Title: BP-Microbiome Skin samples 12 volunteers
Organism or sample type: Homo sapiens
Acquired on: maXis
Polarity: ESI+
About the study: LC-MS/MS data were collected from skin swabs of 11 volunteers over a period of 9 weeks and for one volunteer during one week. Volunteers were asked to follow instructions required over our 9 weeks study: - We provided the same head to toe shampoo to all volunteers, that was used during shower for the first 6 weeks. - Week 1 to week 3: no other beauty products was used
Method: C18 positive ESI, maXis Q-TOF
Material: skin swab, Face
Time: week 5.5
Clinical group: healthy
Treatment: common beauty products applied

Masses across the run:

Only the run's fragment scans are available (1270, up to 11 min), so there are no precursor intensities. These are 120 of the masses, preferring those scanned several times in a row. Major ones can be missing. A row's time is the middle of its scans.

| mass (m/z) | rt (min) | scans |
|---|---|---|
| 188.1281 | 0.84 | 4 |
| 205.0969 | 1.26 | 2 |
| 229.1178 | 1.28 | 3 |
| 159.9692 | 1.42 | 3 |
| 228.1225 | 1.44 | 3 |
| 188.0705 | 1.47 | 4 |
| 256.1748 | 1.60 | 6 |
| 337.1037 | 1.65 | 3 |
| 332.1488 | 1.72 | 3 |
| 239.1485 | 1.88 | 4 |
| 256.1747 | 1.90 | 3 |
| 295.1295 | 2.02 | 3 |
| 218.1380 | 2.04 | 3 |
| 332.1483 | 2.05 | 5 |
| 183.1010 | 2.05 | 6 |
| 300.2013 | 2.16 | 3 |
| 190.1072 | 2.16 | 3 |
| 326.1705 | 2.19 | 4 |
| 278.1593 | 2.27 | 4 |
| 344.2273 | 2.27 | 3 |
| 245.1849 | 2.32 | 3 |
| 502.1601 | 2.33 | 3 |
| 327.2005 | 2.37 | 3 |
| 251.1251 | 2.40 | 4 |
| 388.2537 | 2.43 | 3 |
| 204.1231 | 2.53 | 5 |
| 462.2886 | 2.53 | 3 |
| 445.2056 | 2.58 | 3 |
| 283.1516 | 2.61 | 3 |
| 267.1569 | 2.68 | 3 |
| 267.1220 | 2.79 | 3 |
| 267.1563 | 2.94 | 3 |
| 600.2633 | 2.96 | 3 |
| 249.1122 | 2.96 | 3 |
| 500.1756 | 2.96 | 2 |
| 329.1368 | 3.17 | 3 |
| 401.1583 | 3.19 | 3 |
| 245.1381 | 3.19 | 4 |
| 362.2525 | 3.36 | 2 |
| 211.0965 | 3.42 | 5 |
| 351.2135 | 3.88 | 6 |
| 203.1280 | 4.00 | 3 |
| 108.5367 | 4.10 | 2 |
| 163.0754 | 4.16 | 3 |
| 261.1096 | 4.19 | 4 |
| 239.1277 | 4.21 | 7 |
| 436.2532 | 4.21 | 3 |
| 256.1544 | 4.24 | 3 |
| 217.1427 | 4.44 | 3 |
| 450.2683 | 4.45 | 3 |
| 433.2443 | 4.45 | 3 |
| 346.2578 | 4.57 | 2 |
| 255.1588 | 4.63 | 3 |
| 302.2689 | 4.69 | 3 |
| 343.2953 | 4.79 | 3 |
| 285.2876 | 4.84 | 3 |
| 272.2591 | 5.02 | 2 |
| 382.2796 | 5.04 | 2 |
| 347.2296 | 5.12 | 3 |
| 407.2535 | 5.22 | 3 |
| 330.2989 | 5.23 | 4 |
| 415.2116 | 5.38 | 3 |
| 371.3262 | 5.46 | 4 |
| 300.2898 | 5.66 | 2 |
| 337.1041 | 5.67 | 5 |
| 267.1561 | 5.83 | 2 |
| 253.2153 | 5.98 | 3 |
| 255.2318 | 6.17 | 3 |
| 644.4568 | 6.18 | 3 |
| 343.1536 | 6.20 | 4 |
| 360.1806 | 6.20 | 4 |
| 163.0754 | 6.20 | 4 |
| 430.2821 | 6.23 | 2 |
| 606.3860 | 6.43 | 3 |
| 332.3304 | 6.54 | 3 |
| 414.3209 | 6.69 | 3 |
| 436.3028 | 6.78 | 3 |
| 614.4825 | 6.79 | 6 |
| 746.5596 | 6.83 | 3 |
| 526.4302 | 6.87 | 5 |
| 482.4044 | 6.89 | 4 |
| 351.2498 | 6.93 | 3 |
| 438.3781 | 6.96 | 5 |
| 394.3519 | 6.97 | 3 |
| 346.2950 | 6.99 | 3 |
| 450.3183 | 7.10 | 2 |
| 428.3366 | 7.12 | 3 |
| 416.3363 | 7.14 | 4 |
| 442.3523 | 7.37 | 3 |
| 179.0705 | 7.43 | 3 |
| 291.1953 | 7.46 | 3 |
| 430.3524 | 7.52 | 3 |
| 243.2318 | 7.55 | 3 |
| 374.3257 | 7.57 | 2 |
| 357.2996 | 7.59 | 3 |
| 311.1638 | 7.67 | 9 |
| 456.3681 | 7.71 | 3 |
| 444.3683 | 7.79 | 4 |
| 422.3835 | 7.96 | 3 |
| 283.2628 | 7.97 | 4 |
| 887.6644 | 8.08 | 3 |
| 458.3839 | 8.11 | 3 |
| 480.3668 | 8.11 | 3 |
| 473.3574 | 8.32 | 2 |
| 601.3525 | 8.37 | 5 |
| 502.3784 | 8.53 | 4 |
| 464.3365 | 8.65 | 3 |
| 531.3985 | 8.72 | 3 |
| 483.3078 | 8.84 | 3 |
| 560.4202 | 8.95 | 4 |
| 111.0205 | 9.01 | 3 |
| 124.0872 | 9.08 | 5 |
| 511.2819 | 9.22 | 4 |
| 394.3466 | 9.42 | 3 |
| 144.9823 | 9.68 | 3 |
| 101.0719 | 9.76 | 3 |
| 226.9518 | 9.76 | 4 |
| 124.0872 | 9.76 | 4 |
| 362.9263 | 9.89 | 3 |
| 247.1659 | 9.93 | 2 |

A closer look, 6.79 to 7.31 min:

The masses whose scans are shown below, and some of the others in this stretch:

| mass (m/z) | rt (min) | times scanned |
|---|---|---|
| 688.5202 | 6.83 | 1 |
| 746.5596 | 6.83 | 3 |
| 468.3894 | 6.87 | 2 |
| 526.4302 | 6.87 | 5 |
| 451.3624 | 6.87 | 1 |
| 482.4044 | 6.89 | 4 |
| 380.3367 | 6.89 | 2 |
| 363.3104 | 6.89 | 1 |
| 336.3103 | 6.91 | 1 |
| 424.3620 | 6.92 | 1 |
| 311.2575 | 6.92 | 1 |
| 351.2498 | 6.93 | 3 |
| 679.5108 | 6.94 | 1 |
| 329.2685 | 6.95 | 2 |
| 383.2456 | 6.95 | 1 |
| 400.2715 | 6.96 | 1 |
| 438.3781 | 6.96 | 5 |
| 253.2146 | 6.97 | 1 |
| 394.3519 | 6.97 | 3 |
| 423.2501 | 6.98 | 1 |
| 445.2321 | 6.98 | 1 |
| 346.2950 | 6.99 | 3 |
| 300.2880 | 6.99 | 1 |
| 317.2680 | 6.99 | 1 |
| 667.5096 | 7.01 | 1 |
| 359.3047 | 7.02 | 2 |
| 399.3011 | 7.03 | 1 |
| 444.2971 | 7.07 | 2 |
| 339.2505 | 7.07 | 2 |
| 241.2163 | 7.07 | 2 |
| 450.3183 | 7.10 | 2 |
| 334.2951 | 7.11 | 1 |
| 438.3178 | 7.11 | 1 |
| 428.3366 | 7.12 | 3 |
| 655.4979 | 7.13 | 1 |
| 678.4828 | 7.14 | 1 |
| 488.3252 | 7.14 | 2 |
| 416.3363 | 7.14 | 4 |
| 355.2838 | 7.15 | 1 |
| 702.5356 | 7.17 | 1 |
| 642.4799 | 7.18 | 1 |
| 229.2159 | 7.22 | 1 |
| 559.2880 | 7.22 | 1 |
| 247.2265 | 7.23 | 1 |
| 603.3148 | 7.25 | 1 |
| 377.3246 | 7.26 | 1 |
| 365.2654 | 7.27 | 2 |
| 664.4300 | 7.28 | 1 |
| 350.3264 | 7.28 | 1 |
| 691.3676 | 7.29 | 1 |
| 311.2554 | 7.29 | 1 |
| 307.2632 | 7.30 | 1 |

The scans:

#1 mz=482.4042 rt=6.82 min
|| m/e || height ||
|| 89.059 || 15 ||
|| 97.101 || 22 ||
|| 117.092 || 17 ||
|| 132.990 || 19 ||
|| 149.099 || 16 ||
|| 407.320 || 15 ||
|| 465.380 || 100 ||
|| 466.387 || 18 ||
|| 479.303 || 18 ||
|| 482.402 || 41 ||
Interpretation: Ion formula C25H56NO7+; adduct and structure open. This scan alone may not settle the call.

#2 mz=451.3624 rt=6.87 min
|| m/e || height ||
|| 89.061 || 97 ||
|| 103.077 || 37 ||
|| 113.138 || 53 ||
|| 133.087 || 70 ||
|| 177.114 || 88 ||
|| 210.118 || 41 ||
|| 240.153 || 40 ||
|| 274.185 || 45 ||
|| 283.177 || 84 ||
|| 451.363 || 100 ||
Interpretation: Best ion formula, uncertain: C24H51O7+. This scan alone may not settle the call. Much of the strong signal is not assigned to this ion.

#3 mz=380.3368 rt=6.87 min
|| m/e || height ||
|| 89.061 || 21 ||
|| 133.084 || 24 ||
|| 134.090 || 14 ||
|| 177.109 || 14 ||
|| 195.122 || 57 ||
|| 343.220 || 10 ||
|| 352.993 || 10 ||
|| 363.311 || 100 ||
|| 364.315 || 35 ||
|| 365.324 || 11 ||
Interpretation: Likely 3,6,9,12-Tetraoxatetracosan-1-ol, CCCCCCCCCCCCOCCOCCOCCOCCO or a close isomer (C20H42O5, [M+NH4]+).
Peak assignments: 363.311 C20H43O5+ (loss of NH3) | 195.122 C8H19O5+

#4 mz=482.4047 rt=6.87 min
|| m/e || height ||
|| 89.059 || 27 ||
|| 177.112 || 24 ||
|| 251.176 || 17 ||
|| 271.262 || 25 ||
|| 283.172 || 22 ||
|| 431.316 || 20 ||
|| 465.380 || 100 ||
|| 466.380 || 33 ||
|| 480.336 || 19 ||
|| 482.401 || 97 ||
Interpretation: Best ion formula, uncertain: C25H56NO7+. This scan alone may not settle the call. Much of the strong signal is not assigned to this ion.

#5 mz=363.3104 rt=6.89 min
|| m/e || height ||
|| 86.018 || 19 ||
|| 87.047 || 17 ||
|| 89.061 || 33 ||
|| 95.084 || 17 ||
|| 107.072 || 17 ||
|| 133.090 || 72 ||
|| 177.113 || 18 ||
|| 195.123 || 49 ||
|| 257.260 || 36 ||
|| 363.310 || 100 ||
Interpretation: Elutes with scan 3, and the two masses fit one molecule, C20H42O5, as [M+NH4]+ there and [M+H]+ here. That would make the ion C20H43O5+.

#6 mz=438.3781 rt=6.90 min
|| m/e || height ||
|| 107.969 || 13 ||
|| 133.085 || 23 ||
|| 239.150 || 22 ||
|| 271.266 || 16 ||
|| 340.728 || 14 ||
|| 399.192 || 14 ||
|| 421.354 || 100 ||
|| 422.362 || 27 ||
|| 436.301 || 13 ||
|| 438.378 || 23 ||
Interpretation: Ion formula C23H52NO6+; adduct and structure open. This scan alone may not settle the call.

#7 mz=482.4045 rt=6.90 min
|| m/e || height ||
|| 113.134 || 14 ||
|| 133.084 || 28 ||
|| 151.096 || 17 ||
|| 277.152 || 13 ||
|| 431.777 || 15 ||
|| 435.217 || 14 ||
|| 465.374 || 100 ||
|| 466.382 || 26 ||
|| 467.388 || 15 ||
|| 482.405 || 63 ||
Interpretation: Ion formula C25H56NO7+; adduct and structure open. This scan alone may not settle the call.

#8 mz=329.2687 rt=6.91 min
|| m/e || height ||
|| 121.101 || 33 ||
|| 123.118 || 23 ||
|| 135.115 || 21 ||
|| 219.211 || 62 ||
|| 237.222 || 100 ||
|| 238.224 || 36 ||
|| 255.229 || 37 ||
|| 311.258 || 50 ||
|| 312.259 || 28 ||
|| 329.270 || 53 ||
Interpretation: Ion formula C19H37O4+; adduct and structure open.
Peak assignments: 329.270 C19H37O4+ precursor | 311.258 C19H35O3+ (loss of H2O) | 237.222 C16H29O+ (loss of C3H8O3) | 219.211 C16H27+ | 135.115 C10H15+ | 123.118 C9H15+ | 121.101 C9H13+

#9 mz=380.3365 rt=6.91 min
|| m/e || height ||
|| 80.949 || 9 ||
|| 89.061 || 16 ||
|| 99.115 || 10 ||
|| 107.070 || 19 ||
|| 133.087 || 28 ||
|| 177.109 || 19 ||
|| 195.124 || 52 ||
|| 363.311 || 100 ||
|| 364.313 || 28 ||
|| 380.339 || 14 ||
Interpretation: Tentatively 3,6,9,12-Tetraoxatetracosan-1-ol, CCCCCCCCCCCCOCCOCCOCCOCCO or a related isomer (C20H42O5, [M+NH4]+).
Peak assignments: 380.339 C20H46NO5+ precursor | 363.311 C20H43O5+ (loss of NH3) | 195.124 C8H19O5+ | 107.070 C4H11O3+ | 99.115 C7H15+

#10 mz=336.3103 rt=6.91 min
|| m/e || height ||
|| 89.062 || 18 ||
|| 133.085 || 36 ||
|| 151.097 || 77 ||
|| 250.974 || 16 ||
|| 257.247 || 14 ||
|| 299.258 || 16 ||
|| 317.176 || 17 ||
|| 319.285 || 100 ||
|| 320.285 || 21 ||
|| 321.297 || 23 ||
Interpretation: Tentatively Triethylene Glycol Monododecyl Ether, CCCCCCCCCCCCOCCOCCOCCO or a related isomer (C18H38O4, [M+NH4]+).
Peak assignments: 319.285 C18H39O4+ (loss of NH3) | 257.247 C16H33O2+ | 151.097 C6H15O4+

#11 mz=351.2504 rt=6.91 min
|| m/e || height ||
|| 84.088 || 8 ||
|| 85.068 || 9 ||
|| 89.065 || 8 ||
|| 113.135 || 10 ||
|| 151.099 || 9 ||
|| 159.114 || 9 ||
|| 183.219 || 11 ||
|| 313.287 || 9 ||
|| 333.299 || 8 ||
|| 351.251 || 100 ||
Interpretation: Ion formula C19H36NaO4+; adduct and structure open. This ion alone may not settle the call.

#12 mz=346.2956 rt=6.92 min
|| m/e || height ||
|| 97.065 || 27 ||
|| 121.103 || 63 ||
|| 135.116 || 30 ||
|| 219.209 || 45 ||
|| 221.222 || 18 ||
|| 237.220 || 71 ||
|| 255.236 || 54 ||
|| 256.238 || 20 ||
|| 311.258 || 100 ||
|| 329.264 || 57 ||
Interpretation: Likely the lipid MG 16:1 (C19H36O4, [M+NH4]+).

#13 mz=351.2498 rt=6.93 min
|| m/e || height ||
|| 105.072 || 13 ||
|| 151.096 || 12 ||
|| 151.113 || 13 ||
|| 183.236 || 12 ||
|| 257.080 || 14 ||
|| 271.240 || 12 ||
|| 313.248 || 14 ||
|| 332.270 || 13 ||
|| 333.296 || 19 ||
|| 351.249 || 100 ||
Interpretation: Appears at about the same time as scan 12, and together they fit one molecule, C19H36O4, as [M+NH4]+ there and [M+Na]+ here. So this ion is probably C19H36NaO4+.

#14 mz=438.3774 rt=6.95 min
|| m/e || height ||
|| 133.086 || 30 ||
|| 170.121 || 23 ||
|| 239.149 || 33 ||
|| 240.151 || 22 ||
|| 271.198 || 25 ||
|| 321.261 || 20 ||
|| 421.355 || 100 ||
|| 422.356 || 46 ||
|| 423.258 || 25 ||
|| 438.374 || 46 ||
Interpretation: Ion formula C23H52NO6+; adduct and structure open. This scan alone may not settle the call.

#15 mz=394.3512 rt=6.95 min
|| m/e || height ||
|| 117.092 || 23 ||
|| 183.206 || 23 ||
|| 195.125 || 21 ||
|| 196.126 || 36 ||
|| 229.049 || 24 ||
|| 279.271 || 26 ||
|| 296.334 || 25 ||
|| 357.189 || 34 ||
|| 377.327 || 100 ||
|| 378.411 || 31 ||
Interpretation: Ion formula C21H48NO5+; adduct and structure open. This scan alone may not settle the call. Much of the strong signal is not assigned to this ion.

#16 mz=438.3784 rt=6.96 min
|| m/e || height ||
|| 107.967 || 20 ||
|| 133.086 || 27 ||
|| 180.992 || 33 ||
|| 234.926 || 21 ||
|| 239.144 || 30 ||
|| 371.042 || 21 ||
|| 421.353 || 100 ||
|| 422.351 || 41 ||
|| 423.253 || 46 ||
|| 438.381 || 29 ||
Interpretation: Ion formula C23H52NO6+; adduct and structure open. This scan alone may not settle the call. Much of the strong signal is not assigned to this ion.

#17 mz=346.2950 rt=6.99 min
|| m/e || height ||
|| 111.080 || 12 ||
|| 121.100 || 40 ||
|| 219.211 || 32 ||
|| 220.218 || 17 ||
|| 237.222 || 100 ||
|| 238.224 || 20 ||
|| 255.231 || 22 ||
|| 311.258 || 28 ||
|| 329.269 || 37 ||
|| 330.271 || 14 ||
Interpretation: Likely the lipid MG 16:1 (C19H36O4, [M+NH4]+).
Peak assignments: 329.269 C19H37O4+ (loss of NH3) | 311.258 C19H35O3+ (loss of H2O + NH3) | 255.231 C16H31O2+ (loss of C3H9NO2) | 237.222 C16H29O+ | 219.211 C16H27+ | 111.080 C7H11O+

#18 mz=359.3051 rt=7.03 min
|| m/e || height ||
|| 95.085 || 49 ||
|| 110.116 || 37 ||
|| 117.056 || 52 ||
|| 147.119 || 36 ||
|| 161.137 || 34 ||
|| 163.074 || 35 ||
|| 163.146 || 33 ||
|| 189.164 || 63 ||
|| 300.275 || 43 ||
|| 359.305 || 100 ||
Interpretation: Ion formula C23H39N2O+; adduct and structure open. This scan alone may not settle the call. Much of the strong signal is not assigned to this ion.

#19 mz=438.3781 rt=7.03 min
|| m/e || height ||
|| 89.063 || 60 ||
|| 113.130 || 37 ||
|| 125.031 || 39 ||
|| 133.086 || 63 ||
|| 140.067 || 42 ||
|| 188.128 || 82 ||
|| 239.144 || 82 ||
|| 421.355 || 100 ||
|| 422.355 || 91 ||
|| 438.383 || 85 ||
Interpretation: Ion formula C23H52NO6+; adduct and structure open. This scan alone may not settle the call.

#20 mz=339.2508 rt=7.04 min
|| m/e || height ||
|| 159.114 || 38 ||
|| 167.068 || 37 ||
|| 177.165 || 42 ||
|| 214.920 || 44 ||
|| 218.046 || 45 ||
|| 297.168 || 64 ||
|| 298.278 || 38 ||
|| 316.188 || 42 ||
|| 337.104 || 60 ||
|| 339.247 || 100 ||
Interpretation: Ion formula C18H36NaO4+; adduct and structure open. This ion alone may not settle the call. Much of the strong signal is not assigned to this ion.

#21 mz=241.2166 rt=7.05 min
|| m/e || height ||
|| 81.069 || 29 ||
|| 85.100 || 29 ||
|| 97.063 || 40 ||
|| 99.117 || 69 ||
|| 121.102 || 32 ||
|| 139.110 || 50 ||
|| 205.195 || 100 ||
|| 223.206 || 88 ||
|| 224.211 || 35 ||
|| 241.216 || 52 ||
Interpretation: Ion formula C15H29O2+; adduct and structure open.
Peak assignments: 241.216 C15H29O2+ precursor | 223.206 C15H27O+ (loss of H2O) | 205.195 C15H25+ (loss of 2 H2O) | 121.102 C9H13+ | 99.117 C7H15+ | 97.063 C6H9O+ | 85.100 C6H13+ | 81.069 C6H9+

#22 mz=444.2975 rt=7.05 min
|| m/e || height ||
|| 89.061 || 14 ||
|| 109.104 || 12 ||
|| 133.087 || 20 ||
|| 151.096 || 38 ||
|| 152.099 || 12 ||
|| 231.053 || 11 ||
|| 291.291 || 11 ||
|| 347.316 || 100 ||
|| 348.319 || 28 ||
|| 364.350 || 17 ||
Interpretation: Likely formula C20H42O7S ([M+NH4]+, ion C20H46NO7S+). This scan alone may not settle the call.
Peak assignments: 347.316 C20H43O4+ (loss of H3NO3S) | 231.053 C6H15O7S+ | 151.096 C6H15O4+ | 133.087 C6H13O3+ | 89.061 C4H9O2+
Chance of each structure for C20H42O7S [M+NH4]+: 2-[2-(2-tetradecoxyethoxy)ethoxy]ethyl hydrogen sulfate, CCCCCCCCCCCCCCOCCOCCOCCOS(=O)(=O)O: 45% | none of these: 55%

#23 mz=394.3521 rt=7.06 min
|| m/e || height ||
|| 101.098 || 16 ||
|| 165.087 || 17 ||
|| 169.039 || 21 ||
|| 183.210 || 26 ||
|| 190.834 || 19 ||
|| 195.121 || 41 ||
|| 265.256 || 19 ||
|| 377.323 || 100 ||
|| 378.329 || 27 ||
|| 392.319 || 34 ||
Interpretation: Ion formula C21H48NO5+; adduct and structure open. This scan alone may not settle the call. Much of the strong signal is not assigned to this ion.

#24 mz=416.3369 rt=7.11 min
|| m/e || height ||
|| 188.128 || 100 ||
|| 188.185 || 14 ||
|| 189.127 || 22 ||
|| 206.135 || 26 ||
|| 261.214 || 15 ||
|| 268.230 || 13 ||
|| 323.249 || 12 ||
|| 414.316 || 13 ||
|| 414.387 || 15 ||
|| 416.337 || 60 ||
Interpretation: Likely formula C23H45NO5 ([M+H]+, ion C23H46NO5+). This scan alone may not settle the call.
Peak assignments: 416.337 C23H46NO5+ precursor | 189.127 C13H17O+ | 188.128 C9H18NO3+
Chance of each structure for C23H45NO5 [M+H]+: CCCCCCCCCCCCCC(=O)OCCCNC(=O)C(O)C(C)(C)CO (in silico): 13% | none of these: 87%

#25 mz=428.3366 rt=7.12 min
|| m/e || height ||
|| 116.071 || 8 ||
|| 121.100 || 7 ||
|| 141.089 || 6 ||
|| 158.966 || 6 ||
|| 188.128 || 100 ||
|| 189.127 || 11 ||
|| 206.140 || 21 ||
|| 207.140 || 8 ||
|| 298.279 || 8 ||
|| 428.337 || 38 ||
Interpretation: Best ion formula, uncertain: C24H46NO5+.
Peak assignments: 428.337 C24H46NO5+ precursor | 206.140 C9H20NO4+ | 189.127 C13H17O+ | 188.128 C9H18NO3+ | 141.089 C8H13O2+ | 121.100 C9H13+ | 116.071 C5H10NO2+

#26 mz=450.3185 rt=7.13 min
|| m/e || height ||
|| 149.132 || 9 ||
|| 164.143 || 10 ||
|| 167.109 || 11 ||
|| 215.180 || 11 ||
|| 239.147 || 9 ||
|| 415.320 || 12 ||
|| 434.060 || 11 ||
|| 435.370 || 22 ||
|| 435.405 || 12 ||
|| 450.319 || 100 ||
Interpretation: Best ion formula, uncertain: C24H45NNaO5+. This ion alone may not settle the call.

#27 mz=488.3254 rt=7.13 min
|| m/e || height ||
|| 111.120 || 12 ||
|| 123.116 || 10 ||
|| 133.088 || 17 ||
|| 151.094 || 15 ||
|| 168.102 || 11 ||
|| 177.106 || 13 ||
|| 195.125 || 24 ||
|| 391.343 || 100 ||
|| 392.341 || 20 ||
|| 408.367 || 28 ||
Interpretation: Ion formula C22H50NO8S+; adduct and structure open. This scan alone may not settle the call.
Peak assignments: 391.343 C22H47O5+ (loss of H3NO3S) | 168.102 C9H14NO2+ | 123.116 C9H15+

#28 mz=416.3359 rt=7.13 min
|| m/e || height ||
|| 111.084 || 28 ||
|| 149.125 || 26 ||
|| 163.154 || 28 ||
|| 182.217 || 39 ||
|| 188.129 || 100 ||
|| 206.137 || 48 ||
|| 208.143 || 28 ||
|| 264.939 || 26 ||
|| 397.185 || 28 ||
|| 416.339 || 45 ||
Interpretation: Ion formula C23H46NO5+; adduct and structure open. This scan alone may not settle the call. Much of the strong signal is not assigned to this ion.

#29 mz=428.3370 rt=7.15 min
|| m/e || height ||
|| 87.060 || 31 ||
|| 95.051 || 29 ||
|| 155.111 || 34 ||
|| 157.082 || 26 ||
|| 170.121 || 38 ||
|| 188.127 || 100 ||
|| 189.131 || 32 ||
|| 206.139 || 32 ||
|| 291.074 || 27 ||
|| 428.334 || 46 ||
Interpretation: Best ion formula, uncertain: C24H46NO5+. This scan alone may not settle the call. Much of the strong signal is not assigned to this ion.

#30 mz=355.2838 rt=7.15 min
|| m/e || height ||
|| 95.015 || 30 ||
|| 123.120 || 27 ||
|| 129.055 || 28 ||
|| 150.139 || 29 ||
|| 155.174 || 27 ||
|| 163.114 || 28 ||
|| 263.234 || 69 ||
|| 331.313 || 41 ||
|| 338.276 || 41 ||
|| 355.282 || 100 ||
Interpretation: Best ion formula, uncertain: C21H39O4+. This scan alone may not settle the call. Much of the strong signal is not assigned to this ion.

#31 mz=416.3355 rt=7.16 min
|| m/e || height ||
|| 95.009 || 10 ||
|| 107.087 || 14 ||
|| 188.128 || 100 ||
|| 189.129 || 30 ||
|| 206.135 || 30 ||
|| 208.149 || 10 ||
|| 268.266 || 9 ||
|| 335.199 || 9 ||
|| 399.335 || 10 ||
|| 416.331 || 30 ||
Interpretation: Likely formula C23H45NO5 ([M+H]+, ion C23H46NO5+). This scan alone may not settle the call.
Peak assignments: 188.128 C9H18NO3+
Chance of each structure for C23H45NO5 [M+H]+: CCCCCCCCCCCCCC(=O)OCCCNC(=O)C(O)C(C)(C)CO (in silico): 13% | none of these: 87%

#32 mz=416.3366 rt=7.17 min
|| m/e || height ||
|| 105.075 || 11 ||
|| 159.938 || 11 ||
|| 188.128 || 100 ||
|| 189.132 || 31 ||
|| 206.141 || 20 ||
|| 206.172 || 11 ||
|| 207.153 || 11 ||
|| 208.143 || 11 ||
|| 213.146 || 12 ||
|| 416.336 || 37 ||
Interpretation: Best ion formula, uncertain: C23H46NO5+.

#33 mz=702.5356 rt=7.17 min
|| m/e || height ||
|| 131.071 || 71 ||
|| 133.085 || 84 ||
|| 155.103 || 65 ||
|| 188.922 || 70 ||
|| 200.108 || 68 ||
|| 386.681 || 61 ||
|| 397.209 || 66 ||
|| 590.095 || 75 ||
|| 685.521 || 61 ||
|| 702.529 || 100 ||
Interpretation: Best ion formula, uncertain: C35H76NO12+. This scan alone may not settle the call.

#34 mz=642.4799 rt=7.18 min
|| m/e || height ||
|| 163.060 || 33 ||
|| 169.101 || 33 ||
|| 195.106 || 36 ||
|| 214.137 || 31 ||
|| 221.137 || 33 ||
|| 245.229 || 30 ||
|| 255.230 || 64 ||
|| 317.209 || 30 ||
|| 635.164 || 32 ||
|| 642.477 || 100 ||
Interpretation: Ion formula C32H68NO11+; adduct and structure open. This scan alone may not settle the call.

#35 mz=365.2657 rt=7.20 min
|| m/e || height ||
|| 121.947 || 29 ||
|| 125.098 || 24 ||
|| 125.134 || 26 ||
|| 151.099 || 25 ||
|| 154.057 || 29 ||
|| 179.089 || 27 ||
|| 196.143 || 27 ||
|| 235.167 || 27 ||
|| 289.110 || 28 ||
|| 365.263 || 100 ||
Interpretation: Best ion formula, uncertain: C20H38NaO4+. This ion alone may not settle the call. Much of the strong signal is not assigned to this ion.

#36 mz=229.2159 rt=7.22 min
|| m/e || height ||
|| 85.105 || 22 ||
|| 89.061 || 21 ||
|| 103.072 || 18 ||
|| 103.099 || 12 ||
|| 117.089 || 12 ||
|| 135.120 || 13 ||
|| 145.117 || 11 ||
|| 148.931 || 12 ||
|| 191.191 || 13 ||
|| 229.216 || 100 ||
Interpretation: Ion formula C14H29O2+; adduct and structure open. Much of the strong signal is not assigned to this ion.

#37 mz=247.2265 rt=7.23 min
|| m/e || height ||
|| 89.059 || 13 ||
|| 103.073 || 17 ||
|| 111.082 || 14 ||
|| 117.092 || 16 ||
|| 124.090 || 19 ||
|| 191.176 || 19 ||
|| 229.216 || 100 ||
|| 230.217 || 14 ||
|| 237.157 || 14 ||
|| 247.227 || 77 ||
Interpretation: Best ion formula, uncertain: C14H31O3+.

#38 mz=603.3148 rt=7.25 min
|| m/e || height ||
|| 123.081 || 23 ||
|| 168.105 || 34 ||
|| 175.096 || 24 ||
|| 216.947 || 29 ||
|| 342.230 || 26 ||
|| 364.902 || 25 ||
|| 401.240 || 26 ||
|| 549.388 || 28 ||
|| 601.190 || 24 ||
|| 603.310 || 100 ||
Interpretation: Best ion formula, uncertain: C29H43N6O8+. This spectrum alone may not be enough to confirm it.

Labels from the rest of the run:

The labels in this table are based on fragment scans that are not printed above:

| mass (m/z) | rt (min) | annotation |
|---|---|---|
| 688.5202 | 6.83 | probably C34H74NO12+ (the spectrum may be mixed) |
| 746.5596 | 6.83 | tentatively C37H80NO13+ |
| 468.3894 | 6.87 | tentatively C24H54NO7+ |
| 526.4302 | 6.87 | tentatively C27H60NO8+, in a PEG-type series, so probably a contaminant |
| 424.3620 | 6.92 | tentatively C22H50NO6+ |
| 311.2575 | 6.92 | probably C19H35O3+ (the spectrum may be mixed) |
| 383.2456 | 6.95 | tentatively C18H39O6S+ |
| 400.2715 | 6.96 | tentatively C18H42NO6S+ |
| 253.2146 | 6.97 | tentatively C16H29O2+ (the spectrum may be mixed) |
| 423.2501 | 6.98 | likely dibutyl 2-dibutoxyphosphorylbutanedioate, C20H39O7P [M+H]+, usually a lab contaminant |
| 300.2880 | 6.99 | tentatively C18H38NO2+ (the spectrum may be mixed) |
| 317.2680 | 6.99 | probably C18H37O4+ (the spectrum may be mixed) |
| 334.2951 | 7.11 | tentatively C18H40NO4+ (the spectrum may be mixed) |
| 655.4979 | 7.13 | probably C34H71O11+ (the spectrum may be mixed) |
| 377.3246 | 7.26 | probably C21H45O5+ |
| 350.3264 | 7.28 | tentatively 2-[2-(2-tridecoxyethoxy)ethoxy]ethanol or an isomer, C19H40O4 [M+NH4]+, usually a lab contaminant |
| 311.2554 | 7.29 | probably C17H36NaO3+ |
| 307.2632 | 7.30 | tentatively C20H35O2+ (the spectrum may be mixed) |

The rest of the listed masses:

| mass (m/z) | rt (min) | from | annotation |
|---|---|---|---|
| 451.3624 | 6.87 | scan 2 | tentatively C24H51O7+ (the spectrum may be mixed) |
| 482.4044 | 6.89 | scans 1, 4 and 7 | probably C25H56NO7+, in a PEG-type series, so probably a contaminant |
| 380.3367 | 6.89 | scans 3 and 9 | likely 3,6,9,12-Tetraoxatetracosan-1-ol or an isomer, C20H42O5 [M+NH4]+, usually a lab contaminant |
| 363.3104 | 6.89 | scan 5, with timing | probably [M+H]+ of the molecule that gives 380.3367 (likely 3,6,9,12-Tetraoxatetracosan-1-ol or an isomer), usually a lab contaminant |
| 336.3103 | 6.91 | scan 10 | tentatively Triethylene Glycol Monododecyl Ether or an isomer, C18H38O4 [M+NH4]+, usually a lab contaminant |
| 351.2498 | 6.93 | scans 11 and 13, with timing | probably [M+Na]+ of the molecule that gives 346.2950 (likely MG 16:1) |
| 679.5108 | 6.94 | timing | probably [2M+Na]+ of the molecule that gives 346.2950 (likely MG 16:1) |
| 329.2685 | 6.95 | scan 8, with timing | probably [M+H]+ of the molecule that gives 346.2950 (likely MG 16:1) |
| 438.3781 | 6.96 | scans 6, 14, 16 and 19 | probably C23H52NO6+, in a PEG-type series, so probably a contaminant |
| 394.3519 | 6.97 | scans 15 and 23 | probably C21H48NO5+ (the spectrum may be mixed), in a PEG-type series, so probably a contaminant |
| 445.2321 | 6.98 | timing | probably [M+Na]+ of the molecule that gives 423.2501 (likely dibutyl 2-dibutoxyphosphorylbutanedioate), usually a lab contaminant |
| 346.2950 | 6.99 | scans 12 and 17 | likely MG 16:1, C19H36O4 [M+NH4]+ |
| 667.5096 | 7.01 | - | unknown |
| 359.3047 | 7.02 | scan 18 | probably C23H39N2O+ (the spectrum may be mixed) |
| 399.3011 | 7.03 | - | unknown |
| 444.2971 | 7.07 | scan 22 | probably C20H42O7S [M+NH4]+ |
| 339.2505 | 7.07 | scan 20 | probably C18H36NaO4+ (the spectrum may be mixed) |
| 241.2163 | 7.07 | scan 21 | C15H29O2+ |
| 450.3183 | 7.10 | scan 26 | tentatively C24H45NNaO5+ |
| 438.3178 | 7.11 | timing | probably [M+Na]+ of the molecule that gives 416.3363 (C23H45NO5) |
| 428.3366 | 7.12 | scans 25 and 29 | tentatively C24H46NO5+ |
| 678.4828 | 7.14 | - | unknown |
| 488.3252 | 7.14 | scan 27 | probably C22H50NO8S+ |
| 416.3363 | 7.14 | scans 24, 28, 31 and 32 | probably C23H45NO5 [M+H]+ |
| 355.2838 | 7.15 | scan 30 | tentatively C21H39O4+ (the spectrum may be mixed) |
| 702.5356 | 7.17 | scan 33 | tentatively C35H76NO12+ |
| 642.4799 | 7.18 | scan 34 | probably C32H68NO11+ |
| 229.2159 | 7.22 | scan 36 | probably C14H29O2+ (the spectrum may be mixed) |
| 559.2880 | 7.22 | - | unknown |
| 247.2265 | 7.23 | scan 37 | tentatively C14H31O3+ |
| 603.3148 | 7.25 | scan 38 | tentatively C29H43N6O8+ |
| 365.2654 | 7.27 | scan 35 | tentatively C20H38NaO4+ (the spectrum may be mixed) |
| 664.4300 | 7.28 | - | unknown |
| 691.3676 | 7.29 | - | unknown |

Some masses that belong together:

- At 6.89 min, 2 masses probably come from one molecule, likely 3,6,9,12-Tetraoxatetracosan-1-ol or an isomer (C20H42O5), usually a lab contaminant: 380.3367 [M+NH4]+ and 363.3104 [M+H]+.
- At 6.98 min, 2 masses probably come from one molecule, likely dibutyl 2-dibutoxyphosphorylbutanedioate (C20H39O7P), usually a lab contaminant: 423.2501 [M+H]+ and 445.2321 [M+Na]+.
- At 6.99 min, 4 masses probably come from one molecule, likely MG 16:1 (C19H36O4): 346.2950 [M+NH4]+, 329.2685 [M+H]+, 351.2498 [M+Na]+ and 679.5108 [2M+Na]+.
- At 7.14 min, 2 masses probably come from one molecule, C23H45NO5: 416.3363 [M+H]+ and 438.3178 [M+Na]+.